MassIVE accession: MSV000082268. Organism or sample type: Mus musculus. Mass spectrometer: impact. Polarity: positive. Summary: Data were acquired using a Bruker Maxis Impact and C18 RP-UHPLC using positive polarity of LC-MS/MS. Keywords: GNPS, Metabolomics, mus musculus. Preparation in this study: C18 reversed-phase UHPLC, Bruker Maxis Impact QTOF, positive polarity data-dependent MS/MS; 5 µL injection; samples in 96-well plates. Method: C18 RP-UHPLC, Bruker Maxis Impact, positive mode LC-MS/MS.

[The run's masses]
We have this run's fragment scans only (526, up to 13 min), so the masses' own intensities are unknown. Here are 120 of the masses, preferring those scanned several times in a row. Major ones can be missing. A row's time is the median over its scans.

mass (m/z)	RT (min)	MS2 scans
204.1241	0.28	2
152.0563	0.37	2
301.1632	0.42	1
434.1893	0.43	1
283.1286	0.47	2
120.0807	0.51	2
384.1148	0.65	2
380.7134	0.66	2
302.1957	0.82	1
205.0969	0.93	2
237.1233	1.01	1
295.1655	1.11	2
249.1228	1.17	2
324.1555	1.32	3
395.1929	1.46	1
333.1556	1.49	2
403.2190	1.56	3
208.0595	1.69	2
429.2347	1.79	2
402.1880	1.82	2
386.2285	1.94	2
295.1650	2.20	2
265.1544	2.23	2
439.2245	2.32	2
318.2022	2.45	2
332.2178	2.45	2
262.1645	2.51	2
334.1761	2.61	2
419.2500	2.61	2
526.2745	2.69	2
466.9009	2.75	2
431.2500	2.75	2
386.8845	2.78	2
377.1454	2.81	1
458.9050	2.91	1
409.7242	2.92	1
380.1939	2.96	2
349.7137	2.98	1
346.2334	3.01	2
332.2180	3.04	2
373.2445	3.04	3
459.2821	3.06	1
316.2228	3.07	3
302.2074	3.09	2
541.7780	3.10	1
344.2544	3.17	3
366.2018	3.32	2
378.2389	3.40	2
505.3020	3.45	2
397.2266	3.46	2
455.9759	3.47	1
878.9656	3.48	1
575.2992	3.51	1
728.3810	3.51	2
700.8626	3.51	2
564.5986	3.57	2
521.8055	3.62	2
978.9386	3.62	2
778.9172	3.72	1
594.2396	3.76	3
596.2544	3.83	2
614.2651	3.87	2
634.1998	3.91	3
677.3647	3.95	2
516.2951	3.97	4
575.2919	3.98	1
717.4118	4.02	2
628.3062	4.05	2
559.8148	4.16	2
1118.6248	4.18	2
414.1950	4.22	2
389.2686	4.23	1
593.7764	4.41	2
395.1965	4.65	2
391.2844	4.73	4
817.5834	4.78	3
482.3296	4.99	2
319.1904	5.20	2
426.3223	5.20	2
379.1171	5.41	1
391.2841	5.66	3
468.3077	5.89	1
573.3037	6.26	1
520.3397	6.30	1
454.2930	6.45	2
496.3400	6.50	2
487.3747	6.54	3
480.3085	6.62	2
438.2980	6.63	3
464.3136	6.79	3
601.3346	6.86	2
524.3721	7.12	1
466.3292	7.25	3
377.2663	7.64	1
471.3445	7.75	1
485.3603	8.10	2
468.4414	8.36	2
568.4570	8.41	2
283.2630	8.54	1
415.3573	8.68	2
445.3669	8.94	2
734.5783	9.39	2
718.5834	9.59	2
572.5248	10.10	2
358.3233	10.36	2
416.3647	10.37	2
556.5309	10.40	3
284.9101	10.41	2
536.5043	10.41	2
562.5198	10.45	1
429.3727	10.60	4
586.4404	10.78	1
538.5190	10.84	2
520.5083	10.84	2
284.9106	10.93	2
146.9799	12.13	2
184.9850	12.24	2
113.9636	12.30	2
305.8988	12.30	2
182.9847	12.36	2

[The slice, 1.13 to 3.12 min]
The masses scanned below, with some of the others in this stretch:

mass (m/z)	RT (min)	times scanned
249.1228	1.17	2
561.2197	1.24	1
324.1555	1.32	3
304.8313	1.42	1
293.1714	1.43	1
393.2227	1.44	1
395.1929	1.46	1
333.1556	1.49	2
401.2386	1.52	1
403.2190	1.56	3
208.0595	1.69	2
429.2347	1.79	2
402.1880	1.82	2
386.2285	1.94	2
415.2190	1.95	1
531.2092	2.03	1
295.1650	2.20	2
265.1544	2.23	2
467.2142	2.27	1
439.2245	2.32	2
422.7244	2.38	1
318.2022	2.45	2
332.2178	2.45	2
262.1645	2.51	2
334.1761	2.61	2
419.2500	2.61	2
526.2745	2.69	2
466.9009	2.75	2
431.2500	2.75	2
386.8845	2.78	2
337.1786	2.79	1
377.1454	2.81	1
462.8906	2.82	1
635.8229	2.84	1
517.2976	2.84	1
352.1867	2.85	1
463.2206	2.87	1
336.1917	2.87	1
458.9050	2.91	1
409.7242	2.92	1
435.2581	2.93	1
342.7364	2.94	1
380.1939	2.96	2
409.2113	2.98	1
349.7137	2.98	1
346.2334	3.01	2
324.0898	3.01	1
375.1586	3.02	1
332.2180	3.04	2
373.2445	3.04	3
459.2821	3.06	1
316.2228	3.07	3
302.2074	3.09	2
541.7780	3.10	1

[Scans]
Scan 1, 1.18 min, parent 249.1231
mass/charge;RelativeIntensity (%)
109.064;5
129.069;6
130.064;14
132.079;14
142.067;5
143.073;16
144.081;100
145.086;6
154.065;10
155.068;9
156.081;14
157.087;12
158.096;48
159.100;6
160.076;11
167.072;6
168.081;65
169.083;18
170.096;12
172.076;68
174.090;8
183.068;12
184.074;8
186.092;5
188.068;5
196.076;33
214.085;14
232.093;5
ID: Likely formula C13H16N2O3 ([M+H]+, ion C13H17N2O3+).
Peaks: 109.064 = C7H9O+; 129.069 = C10H9+; 143.073 = C10H9N+•; 144.081 = C10H10N+; 154.065 = C11H8N+; 156.081 = C11H10N+ (loss of C2H7NO3); 158.096 = C11H12N+ (loss of C2H5NO3); 160.076 = C10H10NO+ (loss of C3H7NO2); 168.081 = C12H10N+; 170.096 = C12H12N+ (loss of CH5NO3); 172.076 = C11H10NO+ (loss of C2H7NO2); 174.090 = C11H12NO+ (loss of C2H5NO2); 183.068 = C12H9NO+•; 186.092 = C12H12NO+ (loss of CH5NO2); 196.076 = C13H10NO+ (loss of 2 H2O + NH3); 214.085 = C13H12NO2+ (loss of H2O + NH3)
Ranked candidates for C13H16N2O3 [M+H]+: 2-amino-3-[2-(2-hydroxyethyl)-1H-indol-3-yl]propanoic acid, NC(Cc1c(CCO)[nH]c2ccccc12)C(=O)O 26%; NC(CC12COCC1Nc1ccccc12)C(=O)O 6%; NC(CC12CCOC1Nc1ccccc12)C(=O)O 4%; NC(CC12OCCC1Nc1ccccc12)C(=O)O 4%; something else 60%

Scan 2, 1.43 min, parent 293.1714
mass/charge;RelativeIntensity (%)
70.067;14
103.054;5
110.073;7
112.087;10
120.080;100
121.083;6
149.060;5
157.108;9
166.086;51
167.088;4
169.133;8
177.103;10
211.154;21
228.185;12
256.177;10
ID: Small ions: 169.133 C9H17N2O+, 157.108 C6H13N4O+, 120.080 C8H10N+, 112.087 C5H10N3+. Commonly read as 120.080 (phenylalanine immonium), though other structures fit. No confident formula. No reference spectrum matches.

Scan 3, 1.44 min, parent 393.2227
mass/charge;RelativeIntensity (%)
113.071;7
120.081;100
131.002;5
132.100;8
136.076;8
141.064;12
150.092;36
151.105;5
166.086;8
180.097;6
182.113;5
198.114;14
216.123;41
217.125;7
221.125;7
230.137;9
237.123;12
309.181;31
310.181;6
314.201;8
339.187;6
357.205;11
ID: Likely formula C17H32N2O8 ([M+H]+, ion C17H33N2O8+). Class: Carboxylic acids and derivatives. This scan alone may not settle the call.
Peaks: 113.071 = C5H9N2O+; 120.081 = C8H10N+; 136.076 = C8H10NO+; 150.092 = C9H12NO+; 166.086 = C9H12NO2+; 216.123 = C10H18NO4+; 309.181 = C16H25N2O4+

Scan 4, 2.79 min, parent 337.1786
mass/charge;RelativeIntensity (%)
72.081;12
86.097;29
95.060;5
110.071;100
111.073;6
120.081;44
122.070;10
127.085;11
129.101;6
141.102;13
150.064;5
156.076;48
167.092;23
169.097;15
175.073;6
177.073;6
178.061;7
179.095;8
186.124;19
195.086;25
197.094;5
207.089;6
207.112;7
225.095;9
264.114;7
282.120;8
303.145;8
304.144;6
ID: Small ions: 141.102 C7H13N2O+, 120.081 C8H10N+, 110.071 C5H8N3+, 95.060 C5H7N2+, 86.097 C5H12N+, 72.081 C4H10N+. Commonly read as 120.081 (phenylalanine immonium), 110.071 (histidine immonium), 86.097 (leucine or isoleucine immonium), though other structures fit. No confident formula. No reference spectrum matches.

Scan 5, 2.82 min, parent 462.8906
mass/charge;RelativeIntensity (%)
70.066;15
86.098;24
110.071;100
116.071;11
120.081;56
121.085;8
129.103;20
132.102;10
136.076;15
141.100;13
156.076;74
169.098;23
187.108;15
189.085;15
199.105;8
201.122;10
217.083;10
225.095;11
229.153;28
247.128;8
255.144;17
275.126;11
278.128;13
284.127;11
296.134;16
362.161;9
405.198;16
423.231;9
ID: Small ions: 156.076 C6H10N3O2+, 136.076 C8H10NO+, 132.102 C6H14NO2+, 120.081 C8H10N+, 116.071 C5H10NO2+, 110.071 C5H8N3+. Commonly read as 120.081 (phenylalanine immonium), 110.071 (histidine immonium), though other structures fit. No confident formula. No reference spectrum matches.

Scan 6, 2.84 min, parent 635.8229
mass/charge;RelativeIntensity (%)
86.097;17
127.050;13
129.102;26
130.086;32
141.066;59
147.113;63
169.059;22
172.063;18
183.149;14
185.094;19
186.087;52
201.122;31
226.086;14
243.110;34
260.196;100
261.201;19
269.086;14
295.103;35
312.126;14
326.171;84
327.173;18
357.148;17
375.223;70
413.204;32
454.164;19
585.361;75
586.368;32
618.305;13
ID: Small ions: 141.066 C6H9N2O2+, 130.086 C6H12NO2+, 129.102 C6H13N2O+, 127.050 C5H7N2O2+, 86.097 C5H12N+. Commonly read as 86.097 (leucine or isoleucine immonium), though other structures fit. No confident formula. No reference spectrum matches.

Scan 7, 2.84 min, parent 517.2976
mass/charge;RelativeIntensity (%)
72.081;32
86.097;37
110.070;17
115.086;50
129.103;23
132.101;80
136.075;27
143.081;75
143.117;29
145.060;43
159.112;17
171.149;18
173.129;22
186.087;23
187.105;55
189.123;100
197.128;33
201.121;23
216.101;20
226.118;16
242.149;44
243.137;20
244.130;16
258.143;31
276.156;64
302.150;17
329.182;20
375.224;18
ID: Small ions: 171.149 C9H19N2O+, 143.081 C6H11N2O2+, 129.103 C6H13N2O+, 115.086 C5H11N2O+, 72.081 C4H10N+. No confident formula. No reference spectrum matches.

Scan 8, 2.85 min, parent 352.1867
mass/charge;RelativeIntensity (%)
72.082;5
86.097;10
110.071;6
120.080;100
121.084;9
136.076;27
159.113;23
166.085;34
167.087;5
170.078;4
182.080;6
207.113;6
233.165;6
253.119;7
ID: [M+H]+ of C17H25N3O5; a weak lead is Phe-Ser-Val, CC(C)C(NC(=O)C(CO)NC(=O)C(N)Cc1ccccc1)C(=O)O or something close to it.
Peaks: 86.097 = C5H12N+; 110.071 = C5H8N3+; 120.080 = C8H10N+; 136.076 = C8H10NO+; 159.113 = C7H15N2O2+; 166.085 = C9H12NO2+; 182.080 = C9H12NO3+; 207.113 = C11H15N2O2+; 233.165 = C14H21N2O+; 253.119 = C12H17N2O4+ (loss of C5H9NO)

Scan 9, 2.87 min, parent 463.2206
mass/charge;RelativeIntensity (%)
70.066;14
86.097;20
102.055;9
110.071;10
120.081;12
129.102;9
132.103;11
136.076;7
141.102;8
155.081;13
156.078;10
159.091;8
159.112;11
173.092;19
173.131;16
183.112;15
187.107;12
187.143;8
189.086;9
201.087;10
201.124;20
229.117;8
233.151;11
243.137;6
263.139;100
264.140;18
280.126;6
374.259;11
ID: Likely formula C22H30N4O7 ([M+H]+, ion C22H31N4O7+).
Peaks: 70.066 = C4H8N+; 86.097 = C5H12N+; 102.055 = C4H8NO2+; 110.071 = C5H8N3+; 120.081 = C8H10N+; 129.102 = C6H13N2O+; 136.076 = C8H10NO+; 141.102 = C7H13N2O+; 155.081 = C7H11N2O2+; 159.091 = C10H11N2+; 159.112 = C7H15N2O2+; 173.092 = C7H13N2O3+; 183.112 = C9H15N2O2+; 187.107 = C8H15N2O3+; 187.143 = C9H19N2O2+; 189.086 = C7H13N2O4+; 201.087 = C8H13N2O4+; 201.124 = C9H17N2O3+; 243.137 = C16H19O2+; 263.139 = C14H19N2O3+
Ranked candidates for C22H30N4O7 [M+H]+: CC(NC(=O)C(N)CCC(=O)O)C(=O)N1CCCC1C(=O)NC(Cc1ccccc1)C(=O)O (in silico) 15%; CC(N)C(=O)NC(CCC(=O)O)C(=O)N1CCCC1C(=O)NC(Cc1ccccc1)C(=O)O (in silico) 3%; something else 82%

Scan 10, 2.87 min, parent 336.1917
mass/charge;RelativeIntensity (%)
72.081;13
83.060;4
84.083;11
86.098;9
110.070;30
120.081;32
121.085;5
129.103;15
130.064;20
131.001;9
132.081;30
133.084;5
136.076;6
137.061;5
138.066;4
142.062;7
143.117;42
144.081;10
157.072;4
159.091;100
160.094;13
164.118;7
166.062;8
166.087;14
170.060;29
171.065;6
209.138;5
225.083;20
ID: Likely formula C17H25N3O4 ([M+H]+, ion C17H26N3O4+). This scan alone may not settle the call.
Peaks: 72.081 = C4H10N+; 83.060 = C4H7N2+; 110.070 = C5H8N3+; 120.081 = C8H10N+; 129.103 = C6H13N2O+; 130.064 = C9H8N+; 132.081 = C9H10N+; 136.076 = C8H10NO+; 138.066 = C6H8N3O+; 142.062 = C5H8N3O2+; 143.117 = C7H15N2O+; 144.081 = C10H10N+; 159.091 = C10H11N2+; 164.118 = C9H14N3+; 170.060 = C11H8NO+
Ranked candidates for C17H25N3O4 [M+H]+: Gly-Leu-Phe, CC(C)CC(NC(=O)CN)C(=O)NC(Cc1ccccc1)C(=O)O 13%; Ala-Val-Phe, CC(N)C(=O)NC(C(=O)NC(Cc1ccccc1)C(=O)O)C(C)C 6%; Val-Ala-Phe, CC(NC(=O)C(N)C(C)C)C(=O)NC(Cc1ccccc1)C(=O)O 5%; Leu-Gly-Phe, CC(C)CC(N)C(=O)NCC(=O)NC(Cc1ccccc1)C(=O)O 3%; something else 73%

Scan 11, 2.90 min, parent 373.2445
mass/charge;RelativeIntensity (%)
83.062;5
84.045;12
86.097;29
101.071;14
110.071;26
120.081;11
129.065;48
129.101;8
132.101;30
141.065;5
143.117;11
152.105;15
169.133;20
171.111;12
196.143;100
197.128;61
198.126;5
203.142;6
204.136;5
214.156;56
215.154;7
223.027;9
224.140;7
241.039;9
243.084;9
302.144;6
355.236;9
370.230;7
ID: Likely formula C17H32N4O5 ([M+H]+, ion C17H33N4O5+).
Peaks: 84.045 = C4H6NO+; 86.097 = C5H12N+; 101.071 = C4H9N2O+; 110.071 = C5H8N3+; 120.081 = C8H10N+; 129.065 = C5H9N2O2+; 132.101 = C6H14NO2+; 141.065 = C6H9N2O2+; 143.117 = C7H15N2O+; 152.105 = C7H12N4+•; 169.133 = C9H17N2O+; 196.143 = C10H18N3O+; 197.128 = C10H17N2O2+; 215.154 = C14H19N2+; 224.140 = C11H18N3O2+
Ranked candidates for C17H32N4O5 [M+H]+: Gln-Ile-Leu, CCC(C)C(NC(=O)C(N)CCC(N)=O)C(=O)NC(CC(C)C)C(=O)O 13%; Gln-Leu-Leu, CC(C)CC(NC(=O)C(CC(C)C)NC(=O)C(N)CCC(N)=O)C(=O)O 12%; Gln-Leu-Ile, CCC(C)C(NC(=O)C(CC(C)C)NC(=O)C(N)CCC(N)=O)C(=O)O 8%; Gln-Ile-Ile, CCC(C)C(NC(=O)C(NC(=O)C(N)CCC(N)=O)C(C)CC)C(=O)O 6%; something else 61%

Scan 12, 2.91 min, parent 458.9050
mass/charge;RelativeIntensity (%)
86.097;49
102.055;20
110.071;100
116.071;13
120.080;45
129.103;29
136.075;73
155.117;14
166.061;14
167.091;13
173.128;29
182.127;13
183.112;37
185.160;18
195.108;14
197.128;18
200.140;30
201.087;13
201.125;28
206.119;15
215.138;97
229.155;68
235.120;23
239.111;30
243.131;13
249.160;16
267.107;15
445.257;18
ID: Small ions: 173.128 C8H17N2O2+, 167.091 C6H15O5+, 155.117 C8H15N2O+, 136.075 C8H10NO+, 120.080 C8H10N+, 116.071 C5H10NO2+, 110.071 C5H8N3+, 102.055 C4H8NO2+. Commonly read as 136.075 (tyrosine immonium), 120.080 (phenylalanine immonium), 110.071 (histidine immonium), though other structures fit. No confident formula. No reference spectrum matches.

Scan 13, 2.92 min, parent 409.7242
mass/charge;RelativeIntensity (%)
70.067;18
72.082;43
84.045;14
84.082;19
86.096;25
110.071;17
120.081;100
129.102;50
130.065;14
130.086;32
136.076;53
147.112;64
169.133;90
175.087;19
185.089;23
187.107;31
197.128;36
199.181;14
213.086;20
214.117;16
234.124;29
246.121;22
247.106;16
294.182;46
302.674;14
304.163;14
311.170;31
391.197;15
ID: Small ions: 169.133 C9H17N2O+, 136.076 C8H10NO+, 130.086 C6H12NO2+, 130.065 C9H8N+, 129.102 C6H13N2O+, 120.081 C8H10N+, 110.071 C5H8N3+, 86.096 C5H12N+, 84.045 C4H6NO+. Commonly read as 136.076 (tyrosine immonium), 120.081 (phenylalanine immonium), 110.071 (histidine immonium), though other structures fit. No confident formula. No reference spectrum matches.

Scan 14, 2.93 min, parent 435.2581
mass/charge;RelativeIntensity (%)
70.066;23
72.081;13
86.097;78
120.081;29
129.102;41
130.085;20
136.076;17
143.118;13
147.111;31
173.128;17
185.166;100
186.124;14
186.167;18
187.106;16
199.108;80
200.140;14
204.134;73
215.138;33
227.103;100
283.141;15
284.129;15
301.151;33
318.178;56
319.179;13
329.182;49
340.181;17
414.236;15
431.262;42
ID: Small ions: 143.118 C7H15N2O+, 129.102 C6H13N2O+, 120.081 C8H10N+, 86.097 C5H12N+, 72.081 C4H10N+. Commonly read as 120.081 (phenylalanine immonium), 86.097 (leucine or isoleucine immonium), though other structures fit. No confident formula. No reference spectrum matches.

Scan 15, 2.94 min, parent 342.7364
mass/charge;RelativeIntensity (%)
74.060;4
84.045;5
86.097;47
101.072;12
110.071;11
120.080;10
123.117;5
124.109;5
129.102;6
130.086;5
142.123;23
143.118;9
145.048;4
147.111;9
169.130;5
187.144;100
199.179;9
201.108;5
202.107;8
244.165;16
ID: Small ions: 129.102 C6H13N2O+, 123.117 C9H15+, 120.080 C8H10N+, 110.071 C5H8N3+, 86.097 C5H12N+. Commonly read as 86.097 (leucine or isoleucine immonium), though other structures fit. No confident formula. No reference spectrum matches.

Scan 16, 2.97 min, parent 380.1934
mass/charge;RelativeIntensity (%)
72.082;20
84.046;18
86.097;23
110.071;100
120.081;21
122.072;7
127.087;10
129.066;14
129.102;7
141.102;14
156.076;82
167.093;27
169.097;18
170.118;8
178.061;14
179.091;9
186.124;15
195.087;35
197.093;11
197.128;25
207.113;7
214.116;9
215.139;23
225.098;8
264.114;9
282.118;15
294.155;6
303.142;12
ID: Small ions: 170.118 C9H16NO2+, 169.097 C8H13N2O2+, 156.076 C6H10N3O2+, 141.102 C7H13N2O+, 129.102 C6H13N2O+, 129.066 C5H9N2O2+, 127.087 C6H11N2O+, 120.081 C8H10N+, 110.071 C5H8N3+. Commonly read as 120.081 (phenylalanine immonium), 110.071 (histidine immonium), though other structures fit. No confident formula. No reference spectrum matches.

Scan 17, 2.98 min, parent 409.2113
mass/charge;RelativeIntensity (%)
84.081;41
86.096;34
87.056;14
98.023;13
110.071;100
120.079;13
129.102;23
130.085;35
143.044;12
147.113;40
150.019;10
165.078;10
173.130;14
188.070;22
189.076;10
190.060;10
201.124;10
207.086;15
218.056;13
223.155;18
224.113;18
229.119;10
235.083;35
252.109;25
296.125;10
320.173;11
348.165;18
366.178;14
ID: Ion formula probably C16H33N4O6S+. Another ion of the same compound would help confirm this.
Peaks: 84.081 = C5H10N+; 86.096 = C5H12N+; 98.023 = C4H4NO2+; 110.071 = C5H8N3+; 129.102 = C6H13N2O+; 130.085 = C6H12NO2+; 147.113 = C6H15N2O2+; 150.019 = C7H4NO3+; 165.078 = C9H11NO2+•; 188.070 = C11H10NO2+; 190.060 = C9H8N3O2+; 201.124 = C9H17N2O3+; 207.086 = C8H15O6+; 218.056 = C10H8N3O3+; 223.155 = C11H19N4O+; 224.113 = C8H18NO6+

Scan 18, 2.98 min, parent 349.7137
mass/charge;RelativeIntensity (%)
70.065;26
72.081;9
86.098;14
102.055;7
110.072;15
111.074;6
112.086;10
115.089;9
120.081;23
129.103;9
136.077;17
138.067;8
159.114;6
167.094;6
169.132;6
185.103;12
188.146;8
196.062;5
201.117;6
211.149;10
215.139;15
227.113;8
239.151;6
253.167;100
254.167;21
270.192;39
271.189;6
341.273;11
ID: Small ions: 129.103 C6H13N2O+, 120.081 C8H10N+, 112.086 C5H10N3+, 102.055 C4H8NO2+, 70.065 C4H8N+. Commonly read as 120.081 (phenylalanine immonium), 70.065 (proline immonium), though other structures fit. No confident formula. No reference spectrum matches.

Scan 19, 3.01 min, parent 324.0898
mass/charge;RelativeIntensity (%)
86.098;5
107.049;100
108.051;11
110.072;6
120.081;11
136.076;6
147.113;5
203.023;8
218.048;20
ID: Ion formula probably C15H18NO5S+.
Peaks: 107.049 = C7H7O+; 120.081 = C8H10N+; 136.076 = C8H10NO+; 218.048 = C8H12NO4S+

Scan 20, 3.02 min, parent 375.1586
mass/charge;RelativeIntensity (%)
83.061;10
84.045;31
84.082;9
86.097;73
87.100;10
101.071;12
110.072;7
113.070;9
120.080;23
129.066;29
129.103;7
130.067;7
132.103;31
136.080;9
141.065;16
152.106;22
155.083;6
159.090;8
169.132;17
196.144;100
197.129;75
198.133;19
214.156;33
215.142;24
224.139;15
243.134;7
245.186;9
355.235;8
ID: Ion formula probably C16H27N2O6S+. Another ion of the same compound would help confirm this.

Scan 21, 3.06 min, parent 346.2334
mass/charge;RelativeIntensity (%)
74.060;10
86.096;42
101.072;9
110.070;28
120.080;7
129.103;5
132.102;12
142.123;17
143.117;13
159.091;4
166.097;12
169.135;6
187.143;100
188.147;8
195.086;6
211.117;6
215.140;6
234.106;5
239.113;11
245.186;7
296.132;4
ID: Likely formula C16H31N3O5 ([M+H]+, ion C16H32N3O5+). Class: Polypeptides. This scan alone may not settle the call.
Peaks: 74.060 = C3H8NO+; 86.096 = C5H12N+; 101.072 = C4H9N2O+; 110.070 = C5H8N3+; 120.080 = C8H10N+; 129.103 = C6H13N2O+; 132.102 = C6H14NO2+; 142.123 = C8H16NO+; 143.117 = C7H15N2O+; 159.091 = C10H11N2+; 166.097 = C8H12N3O+; 187.143 = C9H19N2O2+; 245.186 = C12H25N2O3+

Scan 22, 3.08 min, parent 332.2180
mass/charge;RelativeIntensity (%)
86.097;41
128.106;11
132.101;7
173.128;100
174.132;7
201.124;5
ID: Likely formula C15H29N3O5 ([M+H]+, ion C15H30N3O5+). Class: Carboxylic acids and derivatives.
Peaks: 86.097 = C5H12N+; 128.106 = C7H14NO+; 132.101 = C6H14NO2+; 173.128 = C8H17N2O2+; 201.124 = C9H17N2O3+
Ranked candidates for C15H29N3O5 [M+H]+: Ser-Ile-Ile, CCC(C)C(NC(=O)C(NC(=O)C(N)CO)C(C)CC)C(=O)O 16%; Ser-Ile-Leu, CCC(C)C(NC(=O)C(N)CO)C(=O)NC(CC(C)C)C(=O)O 10%; Ser-Leu-Leu, CC(C)CC(NC(=O)C(CC(C)C)NC(=O)C(N)CO)C(=O)O 4%; Ser-Leu-Ile, CCC(C)C(NC(=O)C(CC(C)C)NC(=O)C(N)CO)C(=O)O 4%; something else 66%

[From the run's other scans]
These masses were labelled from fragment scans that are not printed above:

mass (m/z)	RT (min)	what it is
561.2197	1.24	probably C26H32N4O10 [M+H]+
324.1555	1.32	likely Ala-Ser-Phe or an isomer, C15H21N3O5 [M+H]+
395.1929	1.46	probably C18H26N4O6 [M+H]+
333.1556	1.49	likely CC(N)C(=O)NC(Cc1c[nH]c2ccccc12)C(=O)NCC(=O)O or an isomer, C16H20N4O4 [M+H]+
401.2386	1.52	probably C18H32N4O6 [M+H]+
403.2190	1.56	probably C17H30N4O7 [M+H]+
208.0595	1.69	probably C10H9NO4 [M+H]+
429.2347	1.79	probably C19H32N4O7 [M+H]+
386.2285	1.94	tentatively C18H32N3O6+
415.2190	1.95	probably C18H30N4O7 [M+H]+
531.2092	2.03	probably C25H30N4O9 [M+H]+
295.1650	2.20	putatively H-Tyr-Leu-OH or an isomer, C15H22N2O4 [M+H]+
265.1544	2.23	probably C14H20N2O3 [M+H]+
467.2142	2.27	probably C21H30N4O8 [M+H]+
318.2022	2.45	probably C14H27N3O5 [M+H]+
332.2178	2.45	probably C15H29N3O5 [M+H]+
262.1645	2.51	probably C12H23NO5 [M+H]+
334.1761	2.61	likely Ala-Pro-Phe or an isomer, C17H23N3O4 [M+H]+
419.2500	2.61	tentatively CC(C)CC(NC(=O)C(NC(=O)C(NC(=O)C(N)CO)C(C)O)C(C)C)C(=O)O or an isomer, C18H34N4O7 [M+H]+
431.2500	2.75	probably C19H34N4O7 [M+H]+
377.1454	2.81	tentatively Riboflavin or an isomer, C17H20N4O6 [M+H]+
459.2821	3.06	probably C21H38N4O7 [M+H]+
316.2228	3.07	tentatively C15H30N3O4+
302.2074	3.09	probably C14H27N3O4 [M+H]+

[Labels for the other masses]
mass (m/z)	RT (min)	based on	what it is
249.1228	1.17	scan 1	probably C13H16N2O3 [M+H]+
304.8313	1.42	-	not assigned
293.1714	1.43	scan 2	not assigned
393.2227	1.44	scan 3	probably C17H32N2O8 [M+H]+
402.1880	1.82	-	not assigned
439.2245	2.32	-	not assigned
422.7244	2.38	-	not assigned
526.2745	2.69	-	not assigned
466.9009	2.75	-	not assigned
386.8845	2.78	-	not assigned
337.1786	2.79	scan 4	not assigned
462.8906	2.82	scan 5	not assigned
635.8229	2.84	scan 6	not assigned
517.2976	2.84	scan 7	not assigned
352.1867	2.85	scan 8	tentatively Phe-Ser-Val or an isomer, C17H25N3O5 [M+H]+
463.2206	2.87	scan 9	probably C22H30N4O7 [M+H]+
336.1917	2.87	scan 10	probably C17H25N3O4 [M+H]+
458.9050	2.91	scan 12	not assigned
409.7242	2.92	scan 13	not assigned
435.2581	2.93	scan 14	not assigned
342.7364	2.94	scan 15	not assigned
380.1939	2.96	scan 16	not assigned
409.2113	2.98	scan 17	tentatively C16H33N4O6S+
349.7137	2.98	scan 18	not assigned
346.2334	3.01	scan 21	probably C16H31N3O5 [M+H]+
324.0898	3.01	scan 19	tentatively C15H18NO5S+
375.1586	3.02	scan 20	tentatively C16H27N2O6S+
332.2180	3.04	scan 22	probably C15H29N3O5 [M+H]+
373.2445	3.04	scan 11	probably C17H32N4O5 [M+H]+
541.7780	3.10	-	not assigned